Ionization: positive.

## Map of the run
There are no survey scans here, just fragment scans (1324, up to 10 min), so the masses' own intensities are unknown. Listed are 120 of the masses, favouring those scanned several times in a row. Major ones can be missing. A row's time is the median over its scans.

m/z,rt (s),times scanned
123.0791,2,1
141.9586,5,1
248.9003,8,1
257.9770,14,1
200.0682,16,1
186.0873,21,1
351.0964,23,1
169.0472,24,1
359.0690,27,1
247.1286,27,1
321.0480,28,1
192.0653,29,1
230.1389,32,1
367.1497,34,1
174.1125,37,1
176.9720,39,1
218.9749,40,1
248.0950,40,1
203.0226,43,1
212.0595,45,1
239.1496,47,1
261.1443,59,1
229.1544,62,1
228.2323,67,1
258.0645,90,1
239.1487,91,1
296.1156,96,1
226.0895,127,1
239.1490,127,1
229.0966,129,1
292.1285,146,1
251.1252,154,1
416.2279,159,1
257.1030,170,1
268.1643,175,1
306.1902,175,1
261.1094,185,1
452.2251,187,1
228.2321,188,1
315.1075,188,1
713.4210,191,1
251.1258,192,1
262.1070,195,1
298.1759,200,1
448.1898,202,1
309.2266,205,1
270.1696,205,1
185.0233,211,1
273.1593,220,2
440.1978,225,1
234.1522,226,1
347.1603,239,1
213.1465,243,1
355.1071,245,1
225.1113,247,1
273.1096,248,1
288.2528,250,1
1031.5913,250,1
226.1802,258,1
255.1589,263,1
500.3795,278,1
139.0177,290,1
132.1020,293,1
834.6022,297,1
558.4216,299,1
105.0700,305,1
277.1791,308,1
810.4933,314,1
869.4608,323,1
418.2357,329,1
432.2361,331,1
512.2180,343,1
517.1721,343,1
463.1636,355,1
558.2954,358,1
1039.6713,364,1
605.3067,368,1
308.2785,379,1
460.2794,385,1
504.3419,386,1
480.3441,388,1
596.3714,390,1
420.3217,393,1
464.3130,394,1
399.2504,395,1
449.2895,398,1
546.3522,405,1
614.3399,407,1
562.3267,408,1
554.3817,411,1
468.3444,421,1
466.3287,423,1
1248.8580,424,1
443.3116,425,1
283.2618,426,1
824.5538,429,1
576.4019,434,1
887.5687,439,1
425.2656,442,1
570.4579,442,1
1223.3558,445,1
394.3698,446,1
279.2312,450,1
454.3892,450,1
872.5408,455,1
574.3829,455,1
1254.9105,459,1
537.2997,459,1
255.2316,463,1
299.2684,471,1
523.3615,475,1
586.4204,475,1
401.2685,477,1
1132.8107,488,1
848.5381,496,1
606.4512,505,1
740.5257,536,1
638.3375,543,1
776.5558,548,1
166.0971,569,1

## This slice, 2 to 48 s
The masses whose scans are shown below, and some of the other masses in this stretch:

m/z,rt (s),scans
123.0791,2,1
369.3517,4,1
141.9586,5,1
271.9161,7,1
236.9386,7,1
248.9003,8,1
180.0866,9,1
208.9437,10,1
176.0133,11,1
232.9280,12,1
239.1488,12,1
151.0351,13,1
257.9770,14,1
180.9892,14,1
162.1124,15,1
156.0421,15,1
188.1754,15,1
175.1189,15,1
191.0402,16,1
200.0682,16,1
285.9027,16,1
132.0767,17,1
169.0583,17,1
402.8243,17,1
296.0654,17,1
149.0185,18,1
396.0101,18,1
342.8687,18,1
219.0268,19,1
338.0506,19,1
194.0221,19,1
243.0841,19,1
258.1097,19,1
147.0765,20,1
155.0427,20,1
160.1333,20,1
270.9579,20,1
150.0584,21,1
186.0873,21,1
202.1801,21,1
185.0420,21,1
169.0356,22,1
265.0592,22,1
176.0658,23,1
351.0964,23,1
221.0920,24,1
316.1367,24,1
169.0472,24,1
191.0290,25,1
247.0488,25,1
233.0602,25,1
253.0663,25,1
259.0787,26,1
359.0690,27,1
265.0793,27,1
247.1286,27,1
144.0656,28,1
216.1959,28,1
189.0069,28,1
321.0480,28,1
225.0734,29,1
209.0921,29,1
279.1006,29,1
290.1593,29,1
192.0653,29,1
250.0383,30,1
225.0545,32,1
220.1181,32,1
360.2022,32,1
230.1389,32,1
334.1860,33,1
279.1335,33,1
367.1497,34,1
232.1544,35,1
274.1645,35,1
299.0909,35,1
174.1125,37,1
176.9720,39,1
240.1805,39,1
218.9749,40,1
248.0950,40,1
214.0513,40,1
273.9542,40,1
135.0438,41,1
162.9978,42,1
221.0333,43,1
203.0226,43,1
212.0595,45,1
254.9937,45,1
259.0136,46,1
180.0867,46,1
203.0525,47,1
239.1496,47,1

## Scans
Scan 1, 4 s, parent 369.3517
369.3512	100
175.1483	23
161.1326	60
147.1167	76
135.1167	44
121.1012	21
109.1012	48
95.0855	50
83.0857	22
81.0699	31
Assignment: The ion is C27H45+. Confidence 1.00. Likely class: Steroids and steroid derivatives.
Annotated peaks:
- 81.0699 = C6H9+
- 83.0857 = C6H11+
- 95.0855 = C7H11+
- 109.1012 = C8H13+
- 121.1012 = C9H13+
- 135.1167 = C10H15+
- 147.1167 = C11H15+
- 161.1326 = C12H17+
- 175.1483 = C13H19+
- 369.3512 = precursor

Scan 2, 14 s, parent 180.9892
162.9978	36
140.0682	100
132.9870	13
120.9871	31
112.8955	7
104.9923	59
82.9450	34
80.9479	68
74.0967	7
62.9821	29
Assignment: Likely inorganic or metal-containing ion. This scan alone may not settle the call. Confidence 0.63.

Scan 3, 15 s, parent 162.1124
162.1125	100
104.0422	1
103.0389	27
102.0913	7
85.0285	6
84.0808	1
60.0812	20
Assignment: The ion is C7H16NO3+. Confidence 1.00.
Annotated peaks:
- 60.0812 = C3H10N+
- 85.0285 = C4H5O2+
- 102.0913 = C5H12NO+ loss of C2H4O2
- 103.0389 = C4H7O3+ loss of C3H9N
- 162.1125 = precursor

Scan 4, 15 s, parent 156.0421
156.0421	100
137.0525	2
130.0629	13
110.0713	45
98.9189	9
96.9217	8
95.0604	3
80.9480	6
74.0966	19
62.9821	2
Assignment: Likely inorganic or metal-containing ion. This scan alone may not settle the call. Confidence 0.78.

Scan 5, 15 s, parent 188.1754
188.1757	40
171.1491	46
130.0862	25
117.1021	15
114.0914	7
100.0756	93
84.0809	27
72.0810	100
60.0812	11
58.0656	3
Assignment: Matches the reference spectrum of N1-Acetylspermidine. Formula C9H21N3O, ion [M+H]+, structure CC(=O)NCCCNCCCCN. Class: Organic acids and derivatives > Carboximidic acids and derivatives.
Annotated peaks:
- 58.0656 = C3H8N+
- 72.0810 = C4H10N+
- 84.0809 = C5H10N+
- 100.0756 = C5H10NO+ loss of C4H12N2
- 114.0914 = C6H12NO+ loss of C3H10N2
- 117.1021 = C5H13N2O+ loss of C4H9N
- 171.1491 = C9H19N2O+ loss of NH3
- 188.1757 = precursor

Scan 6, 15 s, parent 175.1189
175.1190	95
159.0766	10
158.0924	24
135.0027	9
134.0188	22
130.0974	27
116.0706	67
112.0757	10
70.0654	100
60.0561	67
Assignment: Level 2: Arginine | C6H14N4O2 | [M+H]+ | N=C(N)NCCCC(N)C(=O)O. Belongs to Organic acids and derivatives / Carboxylic acids and derivatives.
Annotated peaks:
- 70.0654 = C4H8N+
- 116.0706 = C5H10NO2+ loss of CH5N3
- 130.0974 = C5H12N3O+ loss of CH3NO
- 158.0924 = C6H12N3O2+ loss of NH3
- 175.1190 = precursor

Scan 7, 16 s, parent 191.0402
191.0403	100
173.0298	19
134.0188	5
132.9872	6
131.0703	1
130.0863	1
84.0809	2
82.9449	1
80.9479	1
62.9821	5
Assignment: Neutral losses: H2O to 173.0298.

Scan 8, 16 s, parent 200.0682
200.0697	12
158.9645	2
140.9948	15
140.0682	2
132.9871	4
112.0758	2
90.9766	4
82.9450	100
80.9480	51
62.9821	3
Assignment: The ion is C7H15KNO3+. Another ion of the same compound would help confirm this. Some main peaks are unassigned, so the spectrum may be mixed.

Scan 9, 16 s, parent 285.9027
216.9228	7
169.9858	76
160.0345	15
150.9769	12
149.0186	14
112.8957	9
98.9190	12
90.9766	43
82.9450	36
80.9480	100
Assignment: Likely inorganic or metal-containing ion. Confidence 0.80.

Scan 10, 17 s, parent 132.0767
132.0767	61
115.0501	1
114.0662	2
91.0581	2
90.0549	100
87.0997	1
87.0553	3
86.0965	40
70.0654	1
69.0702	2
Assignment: [M+H]+ of C4H9N3O2, probably Creatine, CN(CC(=O)O)C(=N)N. Confidence 0.89. Likely class: Carboxylic acids and derivatives.
Annotated peaks:
- 90.0549 = C3H8NO2+ loss of CH2N2
- 132.0767 = precursor
Structure candidates for C4H9N3O2 [M+H]+, most likely first:
- Creatine, CN(CC(=O)O)C(=N)N (0.89)
- something else (0.11)

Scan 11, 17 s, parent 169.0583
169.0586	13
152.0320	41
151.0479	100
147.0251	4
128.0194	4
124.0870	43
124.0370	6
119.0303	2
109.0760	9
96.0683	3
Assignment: [M+Na]+ of C5H10N2O3, probably Glutamine, NC(=O)CCC(N)C(=O)O. Confidence 0.82. Likely class: Carboxylic acids and derivatives.
Annotated peaks:
- 124.0370 = C4H7NNaO2+ loss of CH3NO
- 151.0479 = C5H8N2NaO2+ loss of H2O
- 152.0320 = C5H7NNaO3+ loss of NH3
- 169.0586 = precursor
Structure candidates for C5H10N2O3 [M+Na]+, most likely first:
- Glutamine, NC(=O)CCC(N)C(=O)O (0.82)
- something else (0.18)

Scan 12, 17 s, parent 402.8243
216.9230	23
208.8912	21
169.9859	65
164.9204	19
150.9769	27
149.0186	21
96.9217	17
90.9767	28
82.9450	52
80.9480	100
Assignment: Likely inorganic or metal-containing ion. Confidence 0.80.

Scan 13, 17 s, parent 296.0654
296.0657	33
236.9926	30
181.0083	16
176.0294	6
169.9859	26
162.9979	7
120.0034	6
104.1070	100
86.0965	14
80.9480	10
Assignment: [M+K]+ of C8H20NO6P, probably Glycero-3-phosphocholine, C[N+](C)(C)CCOP(=O)([O-])OCC(O)CO. Confidence 0.81.
Annotated peaks:
- 86.0965 = C5H12N+
- 104.1070 = C5H14NO+ choline
- 236.9926 = C5H11KO6P+ loss of C3H9N
- 296.0657 = precursor
Structure candidates for C8H20NO6P [M+K]+, most likely first:
- Glycero-3-phosphocholine, C[N+](C)(C)CCOP(=O)([O-])OCC(O)CO (0.81)
- something else (0.19)

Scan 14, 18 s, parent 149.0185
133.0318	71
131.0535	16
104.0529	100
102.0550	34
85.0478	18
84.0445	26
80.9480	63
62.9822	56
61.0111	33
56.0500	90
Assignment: No annotation.

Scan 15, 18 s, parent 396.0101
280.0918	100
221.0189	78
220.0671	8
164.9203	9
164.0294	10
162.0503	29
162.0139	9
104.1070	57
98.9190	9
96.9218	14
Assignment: By mass alone: 104.1070 C5H14NO+.

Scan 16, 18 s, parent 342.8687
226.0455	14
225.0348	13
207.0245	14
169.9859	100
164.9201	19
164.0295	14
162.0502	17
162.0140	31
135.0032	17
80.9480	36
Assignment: Likely inorganic or metal-containing ion. This scan alone may not settle the call. Confidence 0.77.

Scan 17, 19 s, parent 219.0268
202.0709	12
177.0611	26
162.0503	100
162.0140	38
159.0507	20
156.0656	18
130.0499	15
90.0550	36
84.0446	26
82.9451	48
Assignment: By mass alone: 130.0499 C5H8NO3+, 90.0550 C3H8NO2+, 84.0446 C4H6NO+.

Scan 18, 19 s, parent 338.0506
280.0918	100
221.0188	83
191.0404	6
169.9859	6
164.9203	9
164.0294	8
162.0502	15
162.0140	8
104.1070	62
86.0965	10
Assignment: By mass alone: 104.1070 C5H14NO+, 86.0965 C5H12N+.

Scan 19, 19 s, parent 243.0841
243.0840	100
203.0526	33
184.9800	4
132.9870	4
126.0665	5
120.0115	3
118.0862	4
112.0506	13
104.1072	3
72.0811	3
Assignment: Ranked ion formulas (unconfirmed): C7H11N6O4+, score 0.39. By mass alone: 112.0506 C4H6N3O+, 72.0811 C4H10N+.

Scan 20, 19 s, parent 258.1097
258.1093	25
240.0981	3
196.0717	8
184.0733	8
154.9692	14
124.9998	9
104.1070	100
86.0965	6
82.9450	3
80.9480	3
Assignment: Comes out with scan 13, and the two masses fit one molecule, C8H20NO6P, as [M+K]+ there and [M+H]+ here. Without that clue: [M]+ of Glycero-3-phosphocholine (C8H21NO6P); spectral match. C[N+](C)(C)CCOP(=O)(O)OCC(O)CO. (Glycerophospholipids).
Annotated peaks:
- 86.0965 = C5H12N+
- 104.1070 = C5H14NO+
- 124.9998 = C2H6O4P+
- 184.0733 = C5H15NO4P+ loss of C3H6O2
- 258.1093 = precursor

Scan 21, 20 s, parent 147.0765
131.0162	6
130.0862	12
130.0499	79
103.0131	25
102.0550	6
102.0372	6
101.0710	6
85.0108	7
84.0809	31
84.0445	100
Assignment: Elutes with scan 11, and together they fit one molecule, C5H10N2O3, as [M+Na]+ there and [M+H]+ here. [M+H]+ of C5H10N2O3, probably Glutamine, NC(=O)CCC(N)C(=O)O. Confidence 0.87. Likely class: Carboxylic acids and derivatives.
Annotated peaks:
- 84.0445 = C4H6NO+ loss of CH5NO2
- 101.0710 = C4H9N2O+ loss of CH2O2
- 102.0550 = C4H8NO2+ loss of CH3NO
- 103.0131 = C2H3N2O3+ loss of C3H8
- 130.0499 = C5H8NO3+ loss of NH3
Structure candidates for C5H10N2O3 [M+H]+, most likely first:
- Glutamine, NC(=O)CCC(N)C(=O)O (0.87)
- something else (0.13)

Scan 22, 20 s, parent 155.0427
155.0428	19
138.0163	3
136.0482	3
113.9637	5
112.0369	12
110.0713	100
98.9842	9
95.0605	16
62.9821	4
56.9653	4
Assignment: The ion is C4H8N2NaO3+. Some main peaks are unassigned, so the spectrum may be mixed.

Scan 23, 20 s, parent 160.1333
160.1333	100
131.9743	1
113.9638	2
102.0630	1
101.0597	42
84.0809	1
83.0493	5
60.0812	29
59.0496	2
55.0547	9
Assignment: The ion is C8H18NO2+. Confidence 1.00.
Annotated peaks:
- 55.0547 = C4H7+
- 60.0812 = C3H10N+
- 83.0493 = C5H7O+
- 101.0597 = C5H9O2+ loss of C3H9N
- 160.1333 = precursor

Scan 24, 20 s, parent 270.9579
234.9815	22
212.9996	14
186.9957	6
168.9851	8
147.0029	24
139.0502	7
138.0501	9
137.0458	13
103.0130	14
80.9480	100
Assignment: Likely inorganic or metal-containing ion. This scan alone may not settle the call. Confidence 0.78.

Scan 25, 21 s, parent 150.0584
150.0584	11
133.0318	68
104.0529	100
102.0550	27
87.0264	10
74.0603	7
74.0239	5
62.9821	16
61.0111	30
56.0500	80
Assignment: Putatively Methionine (C5H11NO2S, [M+H]+): CSCCC(N)C(=O)O. Compound class: Carboxylic acids and derivatives.
Annotated peaks:
- 56.0500 = C3H6N+ loss of C2H6O2S
- 61.0111 = C2H5S+ loss of C3H7NO2
- 74.0239 = C2H4NO2+ loss of C3H8S
- 74.0603 = C3H8NO+ loss of C2H4OS
- 87.0264 = C4H7S+ loss of CH5NO2
- 102.0550 = C4H8NO2+ loss of CH4S
- 104.0529 = C4H10NS+ loss of CH2O2
- 133.0318 = C5H9O2S+ loss of NH3
- 150.0584 = precursor

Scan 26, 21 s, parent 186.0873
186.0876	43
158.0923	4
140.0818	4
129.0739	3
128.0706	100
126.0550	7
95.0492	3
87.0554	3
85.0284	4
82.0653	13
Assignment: The ion is C7H12N3O3+. Confidence 0.97.
Annotated peaks:
- 82.0653 = C5H8N+
- 126.0550 = C6H8NO2+ loss of CH4N2O
- 128.0706 = C6H10NO2+ loss of CH2N2O
- 140.0818 = C6H10N3O+ loss of CH2O2
- 186.0876 = precursor

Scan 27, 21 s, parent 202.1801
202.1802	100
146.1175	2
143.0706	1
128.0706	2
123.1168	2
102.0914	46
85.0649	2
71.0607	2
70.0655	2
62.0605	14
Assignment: Neutral formula C11H23NO2 ([M+H]+); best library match 4-Hydroxy-1-(2-hydroxyethyl)-2,2,6,6-tetramethylpiperidine, SMILES C(CO)N1C(C)(C)CC(O)CC1(C)C.
Annotated peaks:
- 62.0605 = C2H8NO+
- 85.0649 = C5H9O+
- 102.0914 = C5H12NO+
- 123.1168 = C9H15+
- 146.1175 = C7H16NO2+ loss of C4H8
- 202.1802 = precursor

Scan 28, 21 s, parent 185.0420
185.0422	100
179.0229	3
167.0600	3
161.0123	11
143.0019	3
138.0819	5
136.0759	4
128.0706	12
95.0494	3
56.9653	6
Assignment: Tentative composition C6H10NaO5+. This scan alone may not settle the call.

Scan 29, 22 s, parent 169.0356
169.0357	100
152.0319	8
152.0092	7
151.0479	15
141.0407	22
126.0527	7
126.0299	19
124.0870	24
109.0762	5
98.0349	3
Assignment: [M+H]+ of C5H4N4O3, probably Uric acid, O=c1[nH]c(=O)c2[nH]c(O)nc2[nH]1.

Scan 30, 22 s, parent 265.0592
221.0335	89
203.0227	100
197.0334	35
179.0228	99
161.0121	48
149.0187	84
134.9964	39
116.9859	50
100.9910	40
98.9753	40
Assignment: Reads as calcium adduct ion (CaC8H17O7+). Confidence 0.67.

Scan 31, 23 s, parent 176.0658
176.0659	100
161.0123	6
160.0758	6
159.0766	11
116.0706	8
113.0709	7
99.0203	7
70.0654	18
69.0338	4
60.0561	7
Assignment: By mass alone: 113.0709 C5H9N2O+.

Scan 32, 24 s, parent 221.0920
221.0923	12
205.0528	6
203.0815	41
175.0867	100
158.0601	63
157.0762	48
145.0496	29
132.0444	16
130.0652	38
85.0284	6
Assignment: C11H13N2O3+; most likely C11H12N2O3 as [M+H]+. No structure assigned. Confidence 0.98.
Annotated peaks:
- 85.0284 = C4H5O2+
- 130.0652 = C9H8N+ loss of C2H5NO3
- 132.0444 = C8H6NO+ loss of C3H7NO2
- 157.0762 = C10H9N2+ loss of CH2O2 + H2O
- 158.0601 = C10H8NO+ loss of CH5NO2
- 175.0867 = C10H11N2O+ loss of CH2O2
- 203.0815 = C11H11N2O2+ loss of H2O
- 221.0923 = precursor
Structure candidates for C11H12N2O3 [M+H]+, most likely first:
- Oxindolylalanine, NC(CC1C(=O)Nc2ccccc21)C(=O)O (0.33)
- O=C(O)C1CC2(O)c3ccccc3NC2N1 (0.12)
- O=CC1CC2(O)c3ccccc3NC2(O)N1 (0.05)
- something else (0.50)

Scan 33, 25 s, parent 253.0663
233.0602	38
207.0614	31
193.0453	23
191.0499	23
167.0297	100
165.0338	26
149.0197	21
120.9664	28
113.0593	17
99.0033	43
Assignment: Neutral losses: HF to 233.0602, CH2O2 to 207.0614, C2H4O2 to 193.0453.

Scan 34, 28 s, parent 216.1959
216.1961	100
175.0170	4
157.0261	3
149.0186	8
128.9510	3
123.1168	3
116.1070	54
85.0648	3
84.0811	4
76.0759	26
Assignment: C12H26NO2+; most likely C12H25NO2 as [M+H]+. No structure assigned. Confidence 0.95.
Annotated peaks:
- 76.0759 = C3H10NO+
- 84.0811 = C5H10N+
- 85.0648 = C5H9O+
- 116.1070 = C6H14NO+
- 123.1168 = C9H15+
- 216.1961 = precursor

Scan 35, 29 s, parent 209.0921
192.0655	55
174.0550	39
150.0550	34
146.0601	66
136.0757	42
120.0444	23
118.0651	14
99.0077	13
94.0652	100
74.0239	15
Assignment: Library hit: Kynurenine; C10H12N2O3; [M+H]+; Nc1ccccc1C(=O)CC(N)C(=O)O. Belongs to Organic oxygen compounds > Organooxygen compounds.
Annotated peaks:
- 74.0239 = C2H4NO2+
- 94.0652 = C6H8N+
- 99.0077 = C4H3O3+
- 118.0651 = C8H8N+ loss of C2H5NO3
- 120.0444 = C7H6NO+ loss of C3H7NO2
- 136.0757 = C8H10NO+ loss of C2H3NO2
- 146.0601 = C9H8NO+ loss of CH5NO2
- 150.0550 = C8H8NO2+ loss of C2H5NO
- 174.0550 = C10H8NO2+ loss of H2O + NH3
- 192.0655 = C10H10NO3+ loss of NH3

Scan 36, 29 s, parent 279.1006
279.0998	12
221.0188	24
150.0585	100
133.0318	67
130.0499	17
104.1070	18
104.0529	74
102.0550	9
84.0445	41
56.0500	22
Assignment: C10H18N2O5S, seen as [M+H]+. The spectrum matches gamma-Glutamylmethionine, CSCCC(NC(=O)CCC(N)C(=O)O)C(=O)O (MSI level 2). (Carboxylic acids and derivatives).
Annotated peaks:
- 56.0500 = C3H6N+
- 84.0445 = C4H6NO+
- 102.0550 = C4H8NO2+
- 104.0529 = C4H10NS+
- 130.0499 = C5H8NO3+
- 133.0318 = C5H9O2S+
- 150.0585 = C5H12NO2S+
- 279.0998 = precursor

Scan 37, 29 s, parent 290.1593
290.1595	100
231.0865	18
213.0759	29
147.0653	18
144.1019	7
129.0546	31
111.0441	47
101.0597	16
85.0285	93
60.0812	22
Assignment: Lipid CAR 6:1;O2 (C13H23NO6, [M+H]+), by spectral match. (acylcarnitine).
Annotated peaks:
- 60.0812 = C3H10N+
- 85.0285 = C4H5O2+
- 101.0597 = C5H9O2+
- 111.0441 = C6H7O2+
- 129.0546 = C6H9O3+
- 144.1019 = C7H14NO2+
- 213.0759 = C10H13O5+
- 231.0865 = C10H15O6+ loss of C3H9N
- 290.1595 = precursor

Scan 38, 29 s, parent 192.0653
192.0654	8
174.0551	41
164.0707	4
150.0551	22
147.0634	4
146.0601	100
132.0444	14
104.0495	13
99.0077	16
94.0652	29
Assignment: Comes out with scan 35, and the two masses fit one molecule, C10H12N2O3, as [M+H]+ there and [M+H-NH3]+ here. The ion is then C10H10NO3+.
Annotated peaks:
- 94.0652 = C6H8N+ loss of C4H2O3
- 99.0077 = C4H3O3+ loss of C6H7N
- 104.0495 = C7H6N+ loss of C3H4O3
- 132.0444 = C8H6NO+ loss of C2H4O2
- 146.0601 = C9H8NO+ loss of CH2O2
- 150.0551 = C8H8NO2+ loss of C2H2O
- 174.0551 = C10H8NO2+ loss of H2O
- 192.0654 = precursor

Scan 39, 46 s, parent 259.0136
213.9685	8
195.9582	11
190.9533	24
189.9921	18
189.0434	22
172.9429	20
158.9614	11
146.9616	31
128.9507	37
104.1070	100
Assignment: Likely inorganic or metal-containing ion. Confidence 0.80.

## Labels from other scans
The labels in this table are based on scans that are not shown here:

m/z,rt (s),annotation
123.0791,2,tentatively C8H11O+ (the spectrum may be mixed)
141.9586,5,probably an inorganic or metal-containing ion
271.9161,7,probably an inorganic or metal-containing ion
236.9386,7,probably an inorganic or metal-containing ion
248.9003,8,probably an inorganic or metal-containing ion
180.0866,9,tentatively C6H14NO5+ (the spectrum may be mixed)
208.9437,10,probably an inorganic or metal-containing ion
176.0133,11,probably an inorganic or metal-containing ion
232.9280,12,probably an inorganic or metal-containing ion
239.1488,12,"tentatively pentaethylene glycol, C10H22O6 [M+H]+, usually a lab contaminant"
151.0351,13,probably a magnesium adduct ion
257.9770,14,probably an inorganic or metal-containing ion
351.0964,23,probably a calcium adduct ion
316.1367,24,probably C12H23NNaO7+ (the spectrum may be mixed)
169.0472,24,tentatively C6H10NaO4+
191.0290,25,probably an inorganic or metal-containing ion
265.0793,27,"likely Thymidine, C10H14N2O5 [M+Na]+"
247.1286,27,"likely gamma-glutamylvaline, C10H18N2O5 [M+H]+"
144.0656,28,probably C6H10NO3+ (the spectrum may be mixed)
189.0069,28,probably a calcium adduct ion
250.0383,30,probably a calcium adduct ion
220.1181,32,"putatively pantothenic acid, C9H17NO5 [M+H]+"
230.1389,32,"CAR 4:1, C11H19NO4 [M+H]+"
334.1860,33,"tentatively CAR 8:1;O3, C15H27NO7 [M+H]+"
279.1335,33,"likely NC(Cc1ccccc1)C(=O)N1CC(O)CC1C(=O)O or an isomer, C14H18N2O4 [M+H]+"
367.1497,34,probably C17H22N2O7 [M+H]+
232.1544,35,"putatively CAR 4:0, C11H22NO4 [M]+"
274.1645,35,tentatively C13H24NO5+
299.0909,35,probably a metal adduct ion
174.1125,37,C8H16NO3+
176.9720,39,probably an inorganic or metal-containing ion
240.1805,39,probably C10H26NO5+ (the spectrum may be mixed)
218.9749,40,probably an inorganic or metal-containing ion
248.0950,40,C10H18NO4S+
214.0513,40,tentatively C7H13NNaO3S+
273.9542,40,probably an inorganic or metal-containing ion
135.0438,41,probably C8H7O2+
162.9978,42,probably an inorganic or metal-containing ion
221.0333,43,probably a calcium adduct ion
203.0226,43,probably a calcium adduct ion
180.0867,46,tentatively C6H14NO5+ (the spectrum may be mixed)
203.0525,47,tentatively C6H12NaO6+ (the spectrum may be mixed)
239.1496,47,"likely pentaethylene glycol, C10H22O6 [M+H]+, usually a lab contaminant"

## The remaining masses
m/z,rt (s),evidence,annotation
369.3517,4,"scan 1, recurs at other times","C27H45+ (perhaps background, or a peak's tail)"
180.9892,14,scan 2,probably an inorganic or metal-containing ion
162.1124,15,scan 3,C7H16NO3+
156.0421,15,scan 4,probably an inorganic or metal-containing ion
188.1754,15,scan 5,"putatively N1-Acetylspermidine, C9H21N3O [M+H]+"
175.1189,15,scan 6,"putatively Arginine, C6H14N4O2 [M+H]+"
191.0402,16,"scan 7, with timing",probably [M+2Na-H]+ of the molecule that gives 147.0765 (likely Glutamine)
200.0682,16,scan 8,probably C7H15KNO3+ (the spectrum may be mixed)
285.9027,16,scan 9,probably an inorganic or metal-containing ion
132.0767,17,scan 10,"likely Creatine, C4H9N3O2 [M+H]+"
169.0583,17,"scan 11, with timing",probably [M+Na]+ of the molecule that gives 147.0765 (likely Glutamine)
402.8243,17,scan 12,probably an inorganic or metal-containing ion
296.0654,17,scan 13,"likely Glycero-3-phosphocholine, C8H20NO6P [M+K]+"
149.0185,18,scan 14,unknown
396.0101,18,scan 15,unknown
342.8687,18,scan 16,probably an inorganic or metal-containing ion
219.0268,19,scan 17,unknown
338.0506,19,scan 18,unknown
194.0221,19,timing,probably [M+2Na-H]+ of the molecule that gives 150.0584 (putatively Methionine)
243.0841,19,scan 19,unknown
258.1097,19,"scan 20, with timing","putatively Glycero-3-phosphocholine, C8H21NO6P [M]+, though it may just be [M+H]+ of the molecule that gives 296.0654 (likely Glycero-3-phosphocholine)"
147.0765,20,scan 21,"likely Glutamine, C5H10N2O3 [M+H]+"
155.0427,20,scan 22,probably C4H8N2NaO3+ (the spectrum may be mixed)
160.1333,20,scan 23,C8H18NO2+
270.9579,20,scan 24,probably an inorganic or metal-containing ion
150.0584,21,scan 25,"putatively Methionine, C5H11NO2S [M+H]+"
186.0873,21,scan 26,C7H12N3O3+
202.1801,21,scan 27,"putatively 4-Hydroxy-1-(2-hydroxyethyl)-2,2,6,6-tetramethylpiperidine, C11H23NO2 [M+H]+, usually a lab contaminant"
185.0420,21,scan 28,tentatively C6H10NaO5+
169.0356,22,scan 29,"likely Uric acid, C5H4N4O3 [M+H]+"
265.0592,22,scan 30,probably a calcium adduct ion
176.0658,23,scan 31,unknown
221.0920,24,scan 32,probably C11H12N2O3 [M+H]+
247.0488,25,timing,probably [M+K]+ of the molecule that gives 209.0921 (putatively Kynurenine)
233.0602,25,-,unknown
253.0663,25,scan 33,unknown
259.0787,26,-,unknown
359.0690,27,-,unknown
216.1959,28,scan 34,probably C12H25NO2 [M+H]+
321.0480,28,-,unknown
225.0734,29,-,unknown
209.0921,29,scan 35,"putatively Kynurenine, C10H12N2O3 [M+H]+"
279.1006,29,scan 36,"putatively gamma-Glutamylmethionine, C10H18N2O5S [M+H]+"
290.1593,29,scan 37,"putatively CAR 6:1;O2, C13H23NO6 [M+H]+"
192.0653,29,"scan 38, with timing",probably [M+H-NH3]+ of the molecule that gives 209.0921 (putatively Kynurenine)
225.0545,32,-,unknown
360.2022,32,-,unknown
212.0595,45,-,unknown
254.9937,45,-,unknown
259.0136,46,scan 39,probably an inorganic or metal-containing ion

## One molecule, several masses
- At 20 s, 3 masses probably come from one molecule, likely Glutamine (C5H10N2O3): 147.0765 [M+H]+, 169.0583 [M+Na]+ and 191.0402 [M+2Na-H]+.
- At 21 s, 2 masses probably come from one molecule, putatively Methionine (C5H11NO2S): 150.0584 [M+H]+ and 194.0221 [M+2Na-H]+.
- At 29 s, 3 masses probably come from one molecule, putatively Kynurenine (C10H12N2O3): 209.0921 [M+H]+, 247.0488 [M+K]+ and 192.0653 [M+H-NH3]+.